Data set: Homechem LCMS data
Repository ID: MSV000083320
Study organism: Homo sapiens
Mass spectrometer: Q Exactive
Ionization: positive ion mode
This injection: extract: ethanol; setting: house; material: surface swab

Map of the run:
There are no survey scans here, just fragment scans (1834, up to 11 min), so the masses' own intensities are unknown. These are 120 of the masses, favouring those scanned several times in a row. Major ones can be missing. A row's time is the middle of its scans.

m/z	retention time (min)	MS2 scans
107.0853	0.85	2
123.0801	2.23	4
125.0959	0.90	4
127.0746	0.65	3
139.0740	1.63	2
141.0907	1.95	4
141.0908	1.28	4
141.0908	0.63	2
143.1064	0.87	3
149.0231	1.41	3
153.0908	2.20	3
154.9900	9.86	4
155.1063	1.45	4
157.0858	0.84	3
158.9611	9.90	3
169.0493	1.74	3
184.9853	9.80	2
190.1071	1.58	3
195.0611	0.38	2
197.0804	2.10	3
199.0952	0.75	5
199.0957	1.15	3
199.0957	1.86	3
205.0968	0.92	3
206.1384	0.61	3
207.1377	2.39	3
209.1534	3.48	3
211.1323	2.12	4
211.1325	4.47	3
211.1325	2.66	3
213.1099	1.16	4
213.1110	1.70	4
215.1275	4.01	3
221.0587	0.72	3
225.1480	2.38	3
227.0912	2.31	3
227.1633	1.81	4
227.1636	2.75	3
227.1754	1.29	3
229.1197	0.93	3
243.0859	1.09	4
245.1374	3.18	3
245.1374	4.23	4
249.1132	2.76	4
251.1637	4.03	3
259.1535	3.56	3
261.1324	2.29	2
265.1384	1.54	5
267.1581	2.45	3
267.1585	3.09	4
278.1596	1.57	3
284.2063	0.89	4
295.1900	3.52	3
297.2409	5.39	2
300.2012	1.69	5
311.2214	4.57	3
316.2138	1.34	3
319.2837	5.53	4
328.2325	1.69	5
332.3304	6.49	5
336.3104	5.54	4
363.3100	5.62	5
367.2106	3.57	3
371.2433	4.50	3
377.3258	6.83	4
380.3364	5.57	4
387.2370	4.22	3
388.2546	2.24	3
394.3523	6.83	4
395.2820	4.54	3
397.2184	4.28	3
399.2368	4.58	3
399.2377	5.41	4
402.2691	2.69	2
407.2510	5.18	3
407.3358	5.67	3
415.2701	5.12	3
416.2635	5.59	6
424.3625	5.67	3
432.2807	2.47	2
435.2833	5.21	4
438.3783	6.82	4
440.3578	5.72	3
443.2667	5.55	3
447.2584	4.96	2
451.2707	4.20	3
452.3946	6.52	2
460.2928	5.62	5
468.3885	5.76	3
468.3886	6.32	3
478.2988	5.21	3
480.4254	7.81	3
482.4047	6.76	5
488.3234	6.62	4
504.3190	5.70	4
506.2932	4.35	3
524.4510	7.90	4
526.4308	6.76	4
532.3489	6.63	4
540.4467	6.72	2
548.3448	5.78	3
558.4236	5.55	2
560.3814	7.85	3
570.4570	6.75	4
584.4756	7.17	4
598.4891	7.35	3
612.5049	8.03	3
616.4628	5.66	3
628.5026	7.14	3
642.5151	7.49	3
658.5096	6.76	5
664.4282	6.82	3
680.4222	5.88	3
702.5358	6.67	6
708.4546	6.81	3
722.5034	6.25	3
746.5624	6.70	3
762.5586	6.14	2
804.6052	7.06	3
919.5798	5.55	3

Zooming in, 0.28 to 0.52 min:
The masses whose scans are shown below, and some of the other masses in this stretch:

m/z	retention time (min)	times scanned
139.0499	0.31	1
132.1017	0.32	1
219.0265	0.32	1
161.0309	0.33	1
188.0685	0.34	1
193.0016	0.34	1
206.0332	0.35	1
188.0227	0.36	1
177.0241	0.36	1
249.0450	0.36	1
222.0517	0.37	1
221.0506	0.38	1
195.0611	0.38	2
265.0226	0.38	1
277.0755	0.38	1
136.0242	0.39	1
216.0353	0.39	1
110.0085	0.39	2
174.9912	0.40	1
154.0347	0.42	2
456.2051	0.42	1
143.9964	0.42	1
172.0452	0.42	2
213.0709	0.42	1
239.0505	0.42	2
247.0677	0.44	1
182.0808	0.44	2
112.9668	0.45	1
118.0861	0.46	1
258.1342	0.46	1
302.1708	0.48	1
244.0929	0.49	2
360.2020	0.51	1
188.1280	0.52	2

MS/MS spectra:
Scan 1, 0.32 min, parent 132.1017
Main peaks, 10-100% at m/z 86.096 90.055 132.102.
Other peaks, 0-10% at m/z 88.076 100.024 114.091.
Composition C6H14NO2+; not identified further.
Assigned peaks: 86.096 = C5H12N+ (loss of CH2O2); 88.076 = C4H10NO+ (loss of C2H4O); 90.055 = C3H8NO2+ (loss of C3H6); 114.091 = C6H12NO+ (loss of H2O); 132.102 = C6H14NO2+ precursor

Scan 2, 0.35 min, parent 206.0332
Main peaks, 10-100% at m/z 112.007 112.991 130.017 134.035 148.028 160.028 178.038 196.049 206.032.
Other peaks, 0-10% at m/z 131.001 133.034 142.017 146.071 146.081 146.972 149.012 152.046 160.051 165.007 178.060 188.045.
Reads as calcium adduct ion (CaC5H12NO5+).

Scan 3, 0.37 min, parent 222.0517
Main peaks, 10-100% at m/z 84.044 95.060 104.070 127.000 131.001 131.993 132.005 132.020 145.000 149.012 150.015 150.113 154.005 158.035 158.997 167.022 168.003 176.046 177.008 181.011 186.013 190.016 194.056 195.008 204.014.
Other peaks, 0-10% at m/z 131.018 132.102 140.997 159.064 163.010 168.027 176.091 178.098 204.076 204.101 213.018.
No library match. Formula: undetermined. Neutral losses: CO to 194.056, CH2O2 to 176.046, CH2O2 + H2O to 158.035. Small ions: 104.070 C4H10NO2+, 95.060 C5H7N2+, 84.044 C4H6NO+. Possible markers: 84.044 (glutamate or glutamine fragment).

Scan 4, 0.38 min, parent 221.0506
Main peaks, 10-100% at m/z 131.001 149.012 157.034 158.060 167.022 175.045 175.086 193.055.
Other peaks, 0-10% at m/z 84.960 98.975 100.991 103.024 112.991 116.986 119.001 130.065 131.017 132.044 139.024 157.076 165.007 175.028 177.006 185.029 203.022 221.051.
Reads as calcium adduct ion (CaC5H15N3O2S+).

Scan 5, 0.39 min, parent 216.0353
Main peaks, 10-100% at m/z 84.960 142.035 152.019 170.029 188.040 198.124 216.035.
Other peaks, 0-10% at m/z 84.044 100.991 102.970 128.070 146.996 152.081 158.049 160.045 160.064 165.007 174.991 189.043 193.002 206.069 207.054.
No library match. Formula: undetermined. Neutral losses: CO to 188.040, CH2O2 to 170.029, CH2O2 + H2O to 152.019, C2H2O3 to 142.035.

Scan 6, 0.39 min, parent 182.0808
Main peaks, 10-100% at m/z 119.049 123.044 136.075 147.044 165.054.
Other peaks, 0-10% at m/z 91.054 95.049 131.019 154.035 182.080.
Neutral formula C9H11NO3 ([M+H]+); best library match Tyrosine, SMILES NC(Cc1ccc(O)cc1)C(=O)O.
Assigned peaks: 91.054 = C7H7+ (loss of C2H5NO3); 95.049 = C6H7O+ (loss of C3H5NO2); 119.049 = C8H7O+ (loss of CH5NO2); 123.044 = C7H7O2+ (loss of C2H5NO); 136.075 = C8H10NO+ (loss of CH2O2); 147.044 = C9H7O2+ (loss of H2O + NH3); 165.054 = C9H9O3+ (loss of NH3); 182.080 = C9H12NO3+ precursor

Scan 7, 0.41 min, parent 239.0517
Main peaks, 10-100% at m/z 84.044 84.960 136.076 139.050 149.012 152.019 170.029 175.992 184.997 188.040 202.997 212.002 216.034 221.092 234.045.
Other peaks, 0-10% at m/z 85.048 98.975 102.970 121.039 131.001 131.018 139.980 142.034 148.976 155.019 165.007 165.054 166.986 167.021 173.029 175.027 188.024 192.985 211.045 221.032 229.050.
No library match. Formula: undetermined.

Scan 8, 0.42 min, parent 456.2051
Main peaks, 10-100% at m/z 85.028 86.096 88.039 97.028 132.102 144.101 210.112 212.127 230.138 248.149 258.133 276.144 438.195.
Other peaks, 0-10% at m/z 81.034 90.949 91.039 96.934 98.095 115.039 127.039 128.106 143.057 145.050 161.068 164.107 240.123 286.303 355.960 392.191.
C18H34NO12+; most likely C18H33NO12 as [M+H]+. No structure assigned.
Candidates for C18H33NO12 [M+H]+, with the chance of each: 23% CC(C)CC(NCC1(O)OCC(O)C(OC2OC(CO)C(O)C(O)C2O)C1O)C(=O)O; 13% CC(C)CC(NCC1(O)OC(CO)C(OC2OC(CO)C(O)C(O)C2O)C1O)C(=O)O; 64% other
Assigned peaks: 85.028 = C4H5O2+; 86.096 = C5H12N+; 88.039 = C3H6NO2+; 91.039 = C3H7O3+; 97.028 = C5H5O2+; 127.039 = C6H7O3+; 132.102 = C6H14NO2+; 144.101 = C7H14NO2+; 145.050 = C6H9O4+; 164.107 = C10H14NO+; 210.112 = C11H16NO3+; 212.127 = C11H18NO3+; 230.138 = C11H20NO4+; 248.149 = C11H22NO5+; 258.133 = C12H20NO5+; 276.144 = C12H22NO6+; 392.191 = C17H30NO9+ (loss of CH2O2 + H2O); 438.195 = C18H32NO11+ (loss of H2O)

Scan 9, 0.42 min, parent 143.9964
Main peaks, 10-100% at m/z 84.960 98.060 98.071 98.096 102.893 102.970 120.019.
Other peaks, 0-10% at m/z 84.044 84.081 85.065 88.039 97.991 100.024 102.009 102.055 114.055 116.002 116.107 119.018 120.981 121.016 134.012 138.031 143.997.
Reads as calcium adduct ion (CaC4H5N2Na+). This scan alone may not settle the call.

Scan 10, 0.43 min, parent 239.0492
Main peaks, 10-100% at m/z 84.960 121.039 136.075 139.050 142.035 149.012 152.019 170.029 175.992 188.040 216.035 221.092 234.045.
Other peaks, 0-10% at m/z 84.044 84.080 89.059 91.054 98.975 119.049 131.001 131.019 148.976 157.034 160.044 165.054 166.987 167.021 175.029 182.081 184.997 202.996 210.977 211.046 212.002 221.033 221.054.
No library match. Formula: undetermined. Small ions: 139.050 C6H7N2O2+, 136.075 C8H10NO+, 84.044 C4H6NO+. Possible markers: 136.075 (tyrosine immonium).

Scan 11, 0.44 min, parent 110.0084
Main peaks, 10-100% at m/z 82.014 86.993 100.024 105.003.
Reads as magnesium adduct ion (MgC3H4NO2+).

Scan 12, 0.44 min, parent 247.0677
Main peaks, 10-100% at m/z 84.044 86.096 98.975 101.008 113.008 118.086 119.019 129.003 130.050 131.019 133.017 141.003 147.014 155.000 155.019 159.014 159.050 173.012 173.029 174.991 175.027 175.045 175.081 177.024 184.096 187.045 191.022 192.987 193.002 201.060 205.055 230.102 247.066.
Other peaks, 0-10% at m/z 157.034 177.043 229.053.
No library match. Formula: undetermined. Small ions: 130.050 C5H8NO3+, 84.044 C4H6NO+. Possible markers: 84.044 (glutamate or glutamine fragment).

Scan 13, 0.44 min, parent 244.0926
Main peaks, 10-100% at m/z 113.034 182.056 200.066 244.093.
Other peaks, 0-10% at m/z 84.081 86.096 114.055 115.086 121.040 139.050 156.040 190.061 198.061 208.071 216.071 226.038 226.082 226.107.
Best ion formula, uncertain: C9H14N3O5+. This scan alone may not settle the call.
Assigned peaks: 113.034 = C4H5N2O2+; 156.040 = C5H6N3O3+ (loss of C4H8O2); 182.056 = C7H8N3O3+ (loss of C2H6O2); 190.061 = C9H8N3O2+ (loss of 3 H2O); 200.066 = C7H10N3O4+ (loss of C2H4O); 208.071 = C9H10N3O3+ (loss of 2 H2O); 244.093 = C9H14N3O5+ precursor

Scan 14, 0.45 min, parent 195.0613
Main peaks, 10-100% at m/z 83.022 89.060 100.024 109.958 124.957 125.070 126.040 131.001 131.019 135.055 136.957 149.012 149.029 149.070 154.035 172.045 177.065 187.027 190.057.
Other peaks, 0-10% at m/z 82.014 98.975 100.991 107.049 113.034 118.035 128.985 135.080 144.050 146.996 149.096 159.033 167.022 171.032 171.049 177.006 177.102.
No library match. Formula: undetermined. Small ions: 125.070 C6H9N2O+, 89.060 C4H9O2+.

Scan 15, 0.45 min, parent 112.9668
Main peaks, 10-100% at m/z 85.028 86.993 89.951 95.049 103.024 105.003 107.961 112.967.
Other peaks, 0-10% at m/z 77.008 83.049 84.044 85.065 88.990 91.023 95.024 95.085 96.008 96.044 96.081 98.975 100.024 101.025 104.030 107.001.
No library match. Formula: undetermined.

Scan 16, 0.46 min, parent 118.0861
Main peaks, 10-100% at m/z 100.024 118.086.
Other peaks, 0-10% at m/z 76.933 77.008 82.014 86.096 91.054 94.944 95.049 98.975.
Best ion formula, uncertain: C5H12NO2+.

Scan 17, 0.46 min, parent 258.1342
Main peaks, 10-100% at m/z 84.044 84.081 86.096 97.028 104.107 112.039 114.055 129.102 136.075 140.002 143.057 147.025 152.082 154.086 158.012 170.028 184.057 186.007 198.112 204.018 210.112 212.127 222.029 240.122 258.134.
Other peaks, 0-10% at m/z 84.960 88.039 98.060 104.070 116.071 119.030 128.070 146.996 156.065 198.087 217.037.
Best ion formula, uncertain: C12H20NO5+. This scan alone may not settle the call.
Assigned peaks: 84.044 = C4H6NO+; 84.081 = C5H10N+; 86.096 = C5H12N+; 88.039 = C3H6NO2+; 97.028 = C5H5O2+; 98.060 = C5H8NO+; 104.070 = C4H10NO2+; 104.107 = C5H14NO+; 112.039 = C5H6NO2+; 114.055 = C5H8NO2+; 116.071 = C5H10NO2+; 128.070 = C6H10NO2+; 136.075 = C8H10NO+; 154.086 = C8H12NO2+; 156.065 = C7H10NO3+; 198.087 = C10H14O4+•; 198.112 = C10H16NO3+ (loss of C2H4O2); 210.112 = C11H16NO3+ (loss of CH4O2); 212.127 = C11H18NO3+ (loss of CH2O2); 240.122 = C12H18NO4+ (loss of H2O); 258.134 = C12H20NO5+ precursor

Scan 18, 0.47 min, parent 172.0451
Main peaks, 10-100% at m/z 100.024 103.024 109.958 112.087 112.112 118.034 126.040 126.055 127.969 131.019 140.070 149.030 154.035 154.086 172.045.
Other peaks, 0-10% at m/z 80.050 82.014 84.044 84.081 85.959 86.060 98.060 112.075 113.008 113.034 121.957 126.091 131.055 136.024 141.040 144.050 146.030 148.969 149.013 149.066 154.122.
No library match. Formula: undetermined. Neutral losses: H2O to 154.035, CH2O2 to 126.040.

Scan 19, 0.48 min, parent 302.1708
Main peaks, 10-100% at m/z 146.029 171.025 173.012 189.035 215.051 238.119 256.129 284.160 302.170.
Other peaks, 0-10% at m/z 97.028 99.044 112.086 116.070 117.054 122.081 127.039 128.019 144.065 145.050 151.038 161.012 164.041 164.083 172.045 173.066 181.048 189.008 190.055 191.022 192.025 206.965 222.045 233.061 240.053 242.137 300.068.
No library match. Formula: undetermined. Neutral losses: H2O to 284.160, C2H6O to 256.129. Small ions: 144.065 C6H10NO3+, 122.081 C4H12NO3+, 116.070 C5H10NO2+, 112.086 C5H10N3+, 97.028 C5H5O2+.

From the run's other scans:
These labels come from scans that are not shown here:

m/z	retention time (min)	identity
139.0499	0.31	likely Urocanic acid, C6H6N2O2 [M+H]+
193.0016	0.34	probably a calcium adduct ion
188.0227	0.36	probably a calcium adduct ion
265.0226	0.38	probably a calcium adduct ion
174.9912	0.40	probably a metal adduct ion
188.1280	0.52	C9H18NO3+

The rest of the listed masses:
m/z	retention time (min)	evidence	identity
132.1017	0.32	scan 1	C6H14NO2+
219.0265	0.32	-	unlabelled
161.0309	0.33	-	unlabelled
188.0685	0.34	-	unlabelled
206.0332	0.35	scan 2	probably a calcium adduct ion
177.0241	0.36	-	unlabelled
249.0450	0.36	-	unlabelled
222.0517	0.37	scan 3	unlabelled
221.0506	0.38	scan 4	probably a calcium adduct ion
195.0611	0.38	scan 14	unlabelled
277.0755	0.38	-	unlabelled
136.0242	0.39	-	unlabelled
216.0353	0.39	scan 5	unlabelled
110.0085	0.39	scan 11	probably a magnesium adduct ion
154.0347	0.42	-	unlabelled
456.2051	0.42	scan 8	probably C18H33NO12 [M+H]+
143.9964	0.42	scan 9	probably a calcium adduct ion
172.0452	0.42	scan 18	unlabelled
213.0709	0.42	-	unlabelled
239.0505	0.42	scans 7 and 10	unlabelled
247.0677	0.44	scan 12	unlabelled
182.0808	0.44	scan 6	putatively Tyrosine, C9H11NO3 [M+H]+
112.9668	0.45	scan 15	unlabelled
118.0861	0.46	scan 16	tentatively C5H12NO2+
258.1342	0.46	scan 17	tentatively C12H20NO5+
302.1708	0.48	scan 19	unlabelled
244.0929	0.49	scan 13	tentatively C9H14N3O5+
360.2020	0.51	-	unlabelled